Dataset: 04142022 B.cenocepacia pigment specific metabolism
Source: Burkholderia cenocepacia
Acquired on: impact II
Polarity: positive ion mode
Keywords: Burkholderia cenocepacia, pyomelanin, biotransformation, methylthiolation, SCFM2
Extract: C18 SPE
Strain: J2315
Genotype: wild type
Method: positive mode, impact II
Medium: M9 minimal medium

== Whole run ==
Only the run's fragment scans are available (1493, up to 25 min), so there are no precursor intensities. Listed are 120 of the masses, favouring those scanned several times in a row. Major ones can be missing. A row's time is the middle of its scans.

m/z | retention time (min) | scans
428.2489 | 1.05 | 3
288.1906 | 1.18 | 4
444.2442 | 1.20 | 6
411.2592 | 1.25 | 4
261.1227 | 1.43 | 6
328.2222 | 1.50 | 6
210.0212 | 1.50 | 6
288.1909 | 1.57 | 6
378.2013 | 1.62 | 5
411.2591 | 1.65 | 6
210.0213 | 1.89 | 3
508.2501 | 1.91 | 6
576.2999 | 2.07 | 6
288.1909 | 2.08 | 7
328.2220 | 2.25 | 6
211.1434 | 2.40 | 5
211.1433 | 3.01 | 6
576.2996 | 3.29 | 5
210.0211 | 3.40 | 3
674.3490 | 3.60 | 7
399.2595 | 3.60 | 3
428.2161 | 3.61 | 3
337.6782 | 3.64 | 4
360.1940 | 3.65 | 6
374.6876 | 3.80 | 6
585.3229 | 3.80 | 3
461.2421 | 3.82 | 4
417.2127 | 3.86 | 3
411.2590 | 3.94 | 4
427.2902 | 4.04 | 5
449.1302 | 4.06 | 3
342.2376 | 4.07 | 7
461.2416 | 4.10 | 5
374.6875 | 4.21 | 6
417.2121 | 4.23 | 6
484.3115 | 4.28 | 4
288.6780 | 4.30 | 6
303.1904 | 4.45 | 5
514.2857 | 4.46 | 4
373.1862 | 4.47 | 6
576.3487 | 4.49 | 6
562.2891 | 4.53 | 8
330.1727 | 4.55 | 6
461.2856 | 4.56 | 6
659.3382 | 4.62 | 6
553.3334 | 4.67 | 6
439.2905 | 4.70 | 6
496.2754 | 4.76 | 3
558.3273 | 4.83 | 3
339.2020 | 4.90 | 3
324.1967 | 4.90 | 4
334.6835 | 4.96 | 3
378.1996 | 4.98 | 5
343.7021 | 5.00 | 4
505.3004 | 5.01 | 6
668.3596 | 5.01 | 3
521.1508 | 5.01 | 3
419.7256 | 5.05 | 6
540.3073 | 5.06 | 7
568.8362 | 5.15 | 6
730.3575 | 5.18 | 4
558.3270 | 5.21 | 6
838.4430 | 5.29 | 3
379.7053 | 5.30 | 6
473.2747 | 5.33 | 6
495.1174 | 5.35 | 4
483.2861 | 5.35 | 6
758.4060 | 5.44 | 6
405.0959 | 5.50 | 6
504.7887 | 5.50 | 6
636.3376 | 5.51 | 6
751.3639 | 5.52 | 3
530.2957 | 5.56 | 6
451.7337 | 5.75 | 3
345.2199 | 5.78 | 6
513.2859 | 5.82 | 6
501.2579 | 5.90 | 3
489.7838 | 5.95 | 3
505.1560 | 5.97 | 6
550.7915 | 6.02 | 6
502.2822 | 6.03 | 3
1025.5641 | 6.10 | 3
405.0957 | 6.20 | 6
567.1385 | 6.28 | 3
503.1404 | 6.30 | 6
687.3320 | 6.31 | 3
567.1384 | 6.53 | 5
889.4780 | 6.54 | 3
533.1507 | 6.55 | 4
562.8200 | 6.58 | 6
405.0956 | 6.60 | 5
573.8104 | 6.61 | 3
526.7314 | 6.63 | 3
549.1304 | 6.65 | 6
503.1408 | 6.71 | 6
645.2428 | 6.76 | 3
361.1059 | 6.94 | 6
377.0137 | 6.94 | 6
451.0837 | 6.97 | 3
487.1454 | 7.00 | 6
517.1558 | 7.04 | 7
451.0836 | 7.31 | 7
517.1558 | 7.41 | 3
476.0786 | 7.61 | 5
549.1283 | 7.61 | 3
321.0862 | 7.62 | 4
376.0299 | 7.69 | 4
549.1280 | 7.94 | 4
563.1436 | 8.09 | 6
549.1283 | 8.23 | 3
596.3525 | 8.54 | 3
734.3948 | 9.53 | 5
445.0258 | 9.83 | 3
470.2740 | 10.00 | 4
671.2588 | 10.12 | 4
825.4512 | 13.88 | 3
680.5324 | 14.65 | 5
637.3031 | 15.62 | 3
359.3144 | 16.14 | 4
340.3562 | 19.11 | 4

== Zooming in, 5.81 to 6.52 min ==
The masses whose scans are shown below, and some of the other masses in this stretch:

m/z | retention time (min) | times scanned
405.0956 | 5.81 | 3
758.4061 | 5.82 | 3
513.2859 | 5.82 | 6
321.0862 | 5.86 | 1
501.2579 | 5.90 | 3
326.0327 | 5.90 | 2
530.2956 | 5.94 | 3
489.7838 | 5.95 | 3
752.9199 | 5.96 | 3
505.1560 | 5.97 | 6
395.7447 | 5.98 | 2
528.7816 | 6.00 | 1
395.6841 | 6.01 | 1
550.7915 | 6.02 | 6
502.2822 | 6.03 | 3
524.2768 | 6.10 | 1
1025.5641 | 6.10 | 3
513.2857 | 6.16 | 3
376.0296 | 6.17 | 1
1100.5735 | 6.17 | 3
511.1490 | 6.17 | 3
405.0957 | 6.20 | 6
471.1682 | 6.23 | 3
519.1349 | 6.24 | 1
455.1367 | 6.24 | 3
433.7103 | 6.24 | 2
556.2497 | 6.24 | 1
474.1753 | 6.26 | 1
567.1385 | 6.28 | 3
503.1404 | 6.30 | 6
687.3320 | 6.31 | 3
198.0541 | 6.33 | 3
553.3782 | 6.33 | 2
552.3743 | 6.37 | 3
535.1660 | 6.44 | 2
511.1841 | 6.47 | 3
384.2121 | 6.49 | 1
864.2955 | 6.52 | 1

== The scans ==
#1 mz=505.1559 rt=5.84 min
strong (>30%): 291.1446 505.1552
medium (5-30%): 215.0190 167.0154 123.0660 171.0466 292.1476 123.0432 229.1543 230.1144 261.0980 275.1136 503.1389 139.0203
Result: Tentative composition C23H29N4O5S2+.
Peak formulas, by exact mass:
123.0432 C7H7O2+
123.0660 C5H7N4+
139.0203 C7H7OS+
167.0154 C8H7O2S+
171.0466 C8H11O2S+
229.1543 C11H21N2O3+
261.0980 C12H13N4O3+
275.1136 C13H15N4O3+
505.1552 C23H29N4O5S2+ (precursor)

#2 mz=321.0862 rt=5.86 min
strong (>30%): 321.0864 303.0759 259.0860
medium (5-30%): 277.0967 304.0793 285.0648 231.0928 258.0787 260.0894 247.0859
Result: Likely formula C18H12N2O4 ([M+H]+, ion C18H13N2O4+).
Peak formulas, by exact mass:
247.0859 C16H11N2O+
258.0787 C17H10N2O+•
259.0860 C17H11N2O+
277.0967 C17H13N2O2+
303.0759 C18H11N2O3+
321.0864 C18H13N2O4+ (precursor)

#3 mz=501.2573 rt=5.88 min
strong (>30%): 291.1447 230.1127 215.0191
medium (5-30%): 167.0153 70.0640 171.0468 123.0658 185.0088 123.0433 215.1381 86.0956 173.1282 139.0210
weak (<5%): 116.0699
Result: Low-mass fragments fit 173.1282 C8H17N2O2+, 123.0658 C5H7N4+, 123.0433 C7H7O2+, 86.0956 C5H12N+.

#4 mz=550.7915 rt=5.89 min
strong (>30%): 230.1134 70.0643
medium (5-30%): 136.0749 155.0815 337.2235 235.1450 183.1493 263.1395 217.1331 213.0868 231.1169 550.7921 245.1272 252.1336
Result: Low-mass fragments fit 136.0749 C8H10NO+, 70.0643 C4H8N+. Possible markers: 136.0749 (tyrosine immonium), 70.0643 (proline immonium).

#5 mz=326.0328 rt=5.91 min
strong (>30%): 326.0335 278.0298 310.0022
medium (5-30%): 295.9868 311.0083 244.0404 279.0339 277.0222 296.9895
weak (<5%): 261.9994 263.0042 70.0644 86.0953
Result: Mass differences fit CH4S to 278.0298. Low-mass fragments fit 70.0644 C4H8N+.

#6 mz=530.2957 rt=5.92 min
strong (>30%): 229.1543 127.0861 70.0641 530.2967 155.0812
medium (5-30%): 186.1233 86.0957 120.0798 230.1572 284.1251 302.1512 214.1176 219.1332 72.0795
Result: [M+H]+ of C27H39N5O6; a weak lead is CCC(C)C(NC(=O)C1CCCN1C(=O)C(Cc1ccccc1)NC(=O)C1CCCN1C(=O)CN)C(=O)O or something close to it. Class: Polypeptides.
Peak formulas, by exact mass:
70.0641 C4H8N+
86.0957 C5H12N+
120.0798 C8H10N+
127.0861 C6H11N2O+
155.0812 C7H11N2O2+
186.1233 C8H16N3O2+
214.1176 C9H16N3O3+
219.1332 C9H19N2O4+
229.1543 C11H21N2O3+
530.2967 C27H40N5O6+ (precursor)
Chance of each structure for C27H39N5O6 [M+H]+:
CCC(C)C(NC(=O)C1CCCN1C(=O)C(Cc1ccccc1)NC(=O)C1CCCN1C(=O)CN)C(=O)O (0.41)
CC(C)CC(NC(=O)C1CCCN1C(=O)C(Cc1ccccc1)NC(=O)C1CCCN1C(=O)CN)C(=O)O (0.18)
none of these (0.41)

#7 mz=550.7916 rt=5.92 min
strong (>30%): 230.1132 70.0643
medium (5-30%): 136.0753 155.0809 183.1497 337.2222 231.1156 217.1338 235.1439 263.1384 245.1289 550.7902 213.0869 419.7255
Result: Low-mass fragments fit 155.0809 C7H11N2O2+, 136.0753 C8H10NO+, 70.0643 C4H8N+. Possible markers: 136.0753 (tyrosine immonium), 70.0643 (proline immonium).

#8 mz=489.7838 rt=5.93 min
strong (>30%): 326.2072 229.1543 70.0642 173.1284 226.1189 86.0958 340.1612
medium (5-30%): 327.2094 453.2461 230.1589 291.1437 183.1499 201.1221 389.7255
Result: Low-mass fragments fit 86.0958 C5H12N+. Possible markers: 86.0958 (leucine or isoleucine immonium).

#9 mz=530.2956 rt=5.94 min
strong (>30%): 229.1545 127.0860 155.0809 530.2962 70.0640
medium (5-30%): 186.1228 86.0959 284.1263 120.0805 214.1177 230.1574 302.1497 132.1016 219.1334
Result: [M+H]+ of C27H39N5O6; a weak lead is CCC(C)C(NC(=O)C1CCCN1C(=O)C(Cc1ccccc1)NC(=O)C1CCCN1C(=O)CN)C(=O)O or something close to it. Class: Polypeptides.
Peak formulas, by exact mass:
70.0640 C4H8N+
86.0959 C5H12N+
120.0805 C8H10N+
127.0860 C6H11N2O+
132.1016 C6H14NO2+
155.0809 C7H11N2O2+
186.1228 C8H16N3O2+
214.1177 C9H16N3O3+
219.1334 C9H19N2O4+
229.1545 C11H21N2O3+
284.1263 C17H18NO3+
302.1497 C16H20N3O3+
530.2962 C27H40N5O6+ (precursor)
Chance of each structure for C27H39N5O6 [M+H]+:
CCC(C)C(NC(=O)C1CCCN1C(=O)C(Cc1ccccc1)NC(=O)C1CCCN1C(=O)CN)C(=O)O (0.41)
CC(C)CC(NC(=O)C1CCCN1C(=O)C(Cc1ccccc1)NC(=O)C1CCCN1C(=O)CN)C(=O)O (0.18)
none of these (0.41)

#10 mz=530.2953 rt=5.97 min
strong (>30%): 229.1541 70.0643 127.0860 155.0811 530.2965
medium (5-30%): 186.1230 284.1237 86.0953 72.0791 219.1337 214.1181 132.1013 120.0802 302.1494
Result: Likely formula C27H39N5O6 ([M+H]+, ion C27H40N5O6+). Class: Polypeptides.
Peak formulas, by exact mass:
70.0643 C4H8N+
86.0953 C5H12N+
120.0802 C8H10N+
127.0860 C6H11N2O+
132.1013 C6H14NO2+
155.0811 C7H11N2O2+
186.1230 C8H16N3O2+
214.1181 C9H16N3O3+
219.1337 C9H19N2O4+
229.1541 C11H21N2O3+
284.1237 C12H18N3O5+
302.1494 C16H20N3O3+
530.2965 C27H40N5O6+ (precursor)
Chance of each structure for C27H39N5O6 [M+H]+:
CCC(C)C(NC(=O)C1CCCN1C(=O)C(Cc1ccccc1)NC(=O)C1CCCN1C(=O)CN)C(=O)O (0.49)
CC(C)CC(NC(=O)C1CCCN1C(=O)C(Cc1ccccc1)NC(=O)C1CCCN1C(=O)CN)C(=O)O (0.21)
none of these (0.30)

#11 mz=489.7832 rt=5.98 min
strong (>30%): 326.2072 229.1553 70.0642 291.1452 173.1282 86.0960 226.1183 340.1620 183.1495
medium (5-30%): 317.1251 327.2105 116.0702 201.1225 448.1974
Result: Low-mass fragments fit 173.1282 C8H17N2O2+, 116.0702 C5H10NO2+, 86.0960 C5H12N+, 70.0642 C4H8N+. Possible markers: 86.0960 (leucine or isoleucine immonium), 70.0642 (proline immonium).

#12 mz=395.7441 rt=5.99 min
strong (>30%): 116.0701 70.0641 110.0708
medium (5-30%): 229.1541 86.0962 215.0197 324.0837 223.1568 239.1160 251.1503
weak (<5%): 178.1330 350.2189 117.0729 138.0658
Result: Low-mass fragments fit 116.0701 C5H10NO2+, 110.0708 C5H8N3+, 86.0962 C5H12N+. Possible markers: 110.0708 (histidine immonium).

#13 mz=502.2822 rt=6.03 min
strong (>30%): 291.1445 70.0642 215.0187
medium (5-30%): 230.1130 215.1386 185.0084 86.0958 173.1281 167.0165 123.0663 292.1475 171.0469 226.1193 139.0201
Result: Low-mass fragments fit 173.1281 C8H17N2O2+, 123.0663 C5H7N4+, 86.0958 C5H12N+, 70.0642 C4H8N+. Possible markers: 86.0958 (leucine or isoleucine immonium), 70.0642 (proline immonium).

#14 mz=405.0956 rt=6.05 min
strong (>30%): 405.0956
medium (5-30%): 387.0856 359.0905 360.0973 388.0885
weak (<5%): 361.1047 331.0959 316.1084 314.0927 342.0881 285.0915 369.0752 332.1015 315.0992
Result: The ion is C23H17O7+.
Peak formulas, by exact mass:
314.0927 C21H14O3+•
315.0992 C21H15O3+
316.1084 C21H16O3+•
331.0959 C21H15O4+
359.0905 C22H15O5+
360.0973 C22H16O5+•
361.1047 C22H17O5+
369.0752 C23H13O5+
387.0856 C23H15O6+
405.0956 C23H17O7+ (precursor)

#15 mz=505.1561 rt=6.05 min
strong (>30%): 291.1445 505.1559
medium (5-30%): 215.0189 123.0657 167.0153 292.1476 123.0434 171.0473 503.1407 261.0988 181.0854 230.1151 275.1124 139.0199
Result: Tentative composition C23H29N4O5S2+.
Peak formulas, by exact mass:
123.0434 C7H7O2+
139.0199 C7H7OS+
167.0153 C8H7O2S+
171.0473 C8H11O2S+
181.0854 C10H13O3+
505.1559 C23H29N4O5S2+ (precursor)

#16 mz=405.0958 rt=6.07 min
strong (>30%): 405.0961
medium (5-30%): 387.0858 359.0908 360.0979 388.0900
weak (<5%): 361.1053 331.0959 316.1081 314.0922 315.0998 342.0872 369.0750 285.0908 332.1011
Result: The ion is C23H17O7+.
Peak formulas, by exact mass:
285.0908 C20H13O2+
314.0922 C21H14O3+•
315.0998 C21H15O3+
316.1081 C21H16O3+•
331.0959 C21H15O4+
359.0908 C22H15O5+
360.0979 C22H16O5+•
361.1053 C22H17O5+
369.0750 C23H13O5+
387.0858 C23H15O6+
405.0961 C23H17O7+ (precursor)

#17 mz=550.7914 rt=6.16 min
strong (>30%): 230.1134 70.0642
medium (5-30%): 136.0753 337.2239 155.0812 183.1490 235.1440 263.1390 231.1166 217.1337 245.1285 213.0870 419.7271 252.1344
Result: Low-mass fragments fit 155.0812 C7H11N2O2+, 136.0753 C8H10NO+, 70.0642 C4H8N+. Possible markers: 136.0753 (tyrosine immonium), 70.0642 (proline immonium).

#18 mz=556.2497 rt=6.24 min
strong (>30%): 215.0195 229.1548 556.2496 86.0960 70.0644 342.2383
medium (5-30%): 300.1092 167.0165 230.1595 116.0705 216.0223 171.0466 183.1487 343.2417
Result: Low-mass fragments fit 116.0705 C5H10NO2+, 86.0960 C5H12N+, 70.0644 C4H8N+. Possible markers: 86.0960 (leucine or isoleucine immonium), 70.0644 (proline immonium).

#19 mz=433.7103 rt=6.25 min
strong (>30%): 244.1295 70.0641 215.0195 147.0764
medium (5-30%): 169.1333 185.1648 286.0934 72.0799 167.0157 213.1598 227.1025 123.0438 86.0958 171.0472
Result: Low-mass fragments fit 169.1333 C9H17N2O+, 147.0764 C5H11N2O3+, 123.0438 C7H7O2+, 86.0958 C5H12N+, 72.0799 C4H10N+.

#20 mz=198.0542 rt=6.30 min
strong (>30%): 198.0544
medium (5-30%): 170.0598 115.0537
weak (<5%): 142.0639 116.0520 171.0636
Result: Likely formula C12H7NO2 ([M+H]+, ion C12H8NO2+).
Peak formulas, by exact mass:
115.0537 C9H7+
142.0639 C10H8N+
170.0598 C11H8NO+
198.0544 C12H8NO2+ (precursor)

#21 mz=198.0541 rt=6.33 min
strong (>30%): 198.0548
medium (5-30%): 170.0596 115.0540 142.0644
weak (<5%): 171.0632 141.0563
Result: Likely formula C12H7NO2 ([M+H]+, ion C12H8NO2+).
Peak formulas, by exact mass:
115.0540 C9H7+
142.0644 C10H8N+
170.0596 C11H8NO+
198.0548 C12H8NO2+ (precursor)

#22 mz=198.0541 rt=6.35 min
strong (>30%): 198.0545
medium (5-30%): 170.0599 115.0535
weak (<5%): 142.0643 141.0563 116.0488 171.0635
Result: Likely formula C12H7NO2 ([M+H]+, ion C12H8NO2+).
Peak formulas, by exact mass:
115.0535 C9H7+
116.0488 C8H6N+
141.0563 C10H7N+•
142.0643 C10H8N+
170.0599 C11H8NO+
198.0545 C12H8NO2+ (precursor)

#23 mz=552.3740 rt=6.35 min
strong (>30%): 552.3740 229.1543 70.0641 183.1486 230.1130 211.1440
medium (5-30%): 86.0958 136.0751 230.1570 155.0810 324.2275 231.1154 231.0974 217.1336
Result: Likely formula C28H49N5O6 ([M+H]+, ion C28H50N5O6+). Class: Carboxylic acids and derivatives.
Peak formulas, by exact mass:
70.0641 C4H8N+
86.0958 C5H12N+
136.0751 C8H10NO+
155.0810 C7H11N2O2+
183.1486 C10H19N2O+
211.1440 C11H19N2O2+
217.1336 C13H17N2O+
229.1543 C11H21N2O3+
230.1130 C9H16N3O4+
231.0974 C9H15N2O5+
324.2275 C17H30N3O3+
552.3740 C28H50N5O6+ (precursor)
Chance of each structure for C28H49N5O6 [M+H]+:
CC(C)CC(N)C(=O)N1CCCC1C(=O)NC(CC(C)C)C(=O)N1CCCC1C(=O)NC(CC(C)C)C(=O)O (0.23)
CCC(C)C(N)C(=O)N1CCCC1C(=O)NC(C(=O)N1CCCC1C(=O)NC(C(=O)O)C(C)CC)C(C)CC (in silico) (0.08)
none of these (0.69)

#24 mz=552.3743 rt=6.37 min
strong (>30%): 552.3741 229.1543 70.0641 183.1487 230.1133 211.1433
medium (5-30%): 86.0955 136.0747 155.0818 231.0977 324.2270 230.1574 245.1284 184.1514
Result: Likely formula C28H49N5O6 ([M+H]+, ion C28H50N5O6+). Class: Carboxylic acids and derivatives.
Peak formulas, by exact mass:
70.0641 C4H8N+
86.0955 C5H12N+
136.0747 C8H10NO+
155.0818 C7H11N2O2+
183.1487 C10H19N2O+
211.1433 C11H19N2O2+
229.1543 C11H21N2O3+
230.1133 C9H16N3O4+
245.1284 C14H17N2O2+
324.2270 C17H30N3O3+
552.3741 C28H50N5O6+ (precursor)
Chance of each structure for C28H49N5O6 [M+H]+:
CC(C)CC(N)C(=O)N1CCCC1C(=O)NC(CC(C)C)C(=O)N1CCCC1C(=O)NC(CC(C)C)C(=O)O (0.23)
CCC(C)C(N)C(=O)N1CCCC1C(=O)NC(C(=O)N1CCCC1C(=O)NC(C(=O)O)C(C)CC)C(C)CC (in silico) (0.08)
none of these (0.69)

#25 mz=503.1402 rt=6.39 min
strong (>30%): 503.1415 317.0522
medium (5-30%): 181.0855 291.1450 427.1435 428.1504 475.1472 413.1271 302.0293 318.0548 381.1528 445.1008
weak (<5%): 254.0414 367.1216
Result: Tentative composition C23H27N4O5S2+.
Peak formulas, by exact mass:
181.0855 C10H13O3+
254.0414 C10H12N3OS2+
302.0293 C15H12NO2S2+
317.0522 C14H13N4OS2+
367.1216 C19H19N4O2S+
413.1271 C20H21N4O4S+
445.1008 C22H23NO5S2+•
503.1415 C23H27N4O5S2+ (precursor)

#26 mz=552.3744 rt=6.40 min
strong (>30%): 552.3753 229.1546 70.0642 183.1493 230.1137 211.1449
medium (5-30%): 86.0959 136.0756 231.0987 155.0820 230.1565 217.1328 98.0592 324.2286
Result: Likely formula C28H49N5O6 ([M+H]+, ion C28H50N5O6+). Class: Carboxylic acids and derivatives.
Peak formulas, by exact mass:
70.0642 C4H8N+
86.0959 C5H12N+
98.0592 C5H8NO+
136.0756 C8H10NO+
183.1493 C10H19N2O+
217.1328 C13H17N2O+
229.1546 C11H21N2O3+
231.0987 C12H13N3O2+•
552.3753 C28H50N5O6+ (precursor)
Chance of each structure for C28H49N5O6 [M+H]+:
CC(C)CC(N)C(=O)N1CCCC1C(=O)NC(CC(C)C)C(=O)N1CCCC1C(=O)NC(CC(C)C)C(=O)O (0.23)
CCC(C)C(N)C(=O)N1CCCC1C(=O)NC(C(=O)N1CCCC1C(=O)NC(C(=O)O)C(C)CC)C(C)CC (in silico) (0.08)
none of these (0.69)

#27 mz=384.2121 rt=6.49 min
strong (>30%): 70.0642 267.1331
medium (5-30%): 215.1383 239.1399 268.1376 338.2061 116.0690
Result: Likely formula C18H29N3O6 ([M+H]+, ion C18H30N3O6+).
Peak formulas, by exact mass:
70.0642 C4H8N+
215.1383 C10H19N2O3+
239.1399 C15H17N3+•
267.1331 C13H19N2O4+
338.2061 C17H28N3O4+

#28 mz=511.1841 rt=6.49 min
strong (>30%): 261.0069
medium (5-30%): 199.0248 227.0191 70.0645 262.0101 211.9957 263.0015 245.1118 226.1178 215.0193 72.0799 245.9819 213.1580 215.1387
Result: Low-mass fragments fit 72.0799 C4H10N+, 70.0645 C4H8N+. Possible markers: 70.0645 (proline immonium). Ranked ion formulas (unconfirmed): C22H31N4O8S+, score 0.09.

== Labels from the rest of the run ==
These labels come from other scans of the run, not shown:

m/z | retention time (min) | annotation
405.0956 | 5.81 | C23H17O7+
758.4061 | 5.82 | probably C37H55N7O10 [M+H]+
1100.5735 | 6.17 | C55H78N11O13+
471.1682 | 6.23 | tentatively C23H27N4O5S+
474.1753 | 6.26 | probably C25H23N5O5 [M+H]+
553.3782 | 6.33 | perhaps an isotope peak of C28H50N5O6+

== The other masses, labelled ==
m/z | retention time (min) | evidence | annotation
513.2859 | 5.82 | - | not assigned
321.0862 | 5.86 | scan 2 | probably C18H12N2O4 [M+H]+
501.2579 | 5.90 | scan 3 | not assigned
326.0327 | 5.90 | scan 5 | not assigned
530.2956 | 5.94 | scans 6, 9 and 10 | tentatively CCC(C)C(NC(=O)C1CCCN1C(=O)C(Cc1ccccc1)NC(=O)C1CCCN1C(=O)CN)C(=O)O or an isomer, C27H39N5O6 [M+H]+
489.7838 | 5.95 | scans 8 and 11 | not assigned
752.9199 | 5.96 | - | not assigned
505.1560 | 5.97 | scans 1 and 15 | tentatively C23H29N4O5S2+
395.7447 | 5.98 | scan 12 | not assigned
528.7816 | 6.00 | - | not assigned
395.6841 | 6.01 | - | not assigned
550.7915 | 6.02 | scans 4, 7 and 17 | not assigned
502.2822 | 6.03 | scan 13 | not assigned
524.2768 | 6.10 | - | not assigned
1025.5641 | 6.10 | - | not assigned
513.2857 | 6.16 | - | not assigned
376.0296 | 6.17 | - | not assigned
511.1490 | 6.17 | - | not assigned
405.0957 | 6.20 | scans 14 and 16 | C23H17O7+
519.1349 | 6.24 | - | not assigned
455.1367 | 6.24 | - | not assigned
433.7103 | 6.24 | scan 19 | not assigned
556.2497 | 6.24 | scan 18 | not assigned
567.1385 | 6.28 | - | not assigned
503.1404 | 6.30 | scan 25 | tentatively C23H27N4O5S2+
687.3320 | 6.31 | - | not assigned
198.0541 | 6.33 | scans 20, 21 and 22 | probably C12H7NO2 [M+H]+
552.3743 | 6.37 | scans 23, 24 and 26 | probably C28H49N5O6 [M+H]+
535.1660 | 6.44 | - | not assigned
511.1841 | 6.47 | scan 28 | not assigned
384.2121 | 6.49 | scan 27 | probably C18H29N3O6 [M+H]+
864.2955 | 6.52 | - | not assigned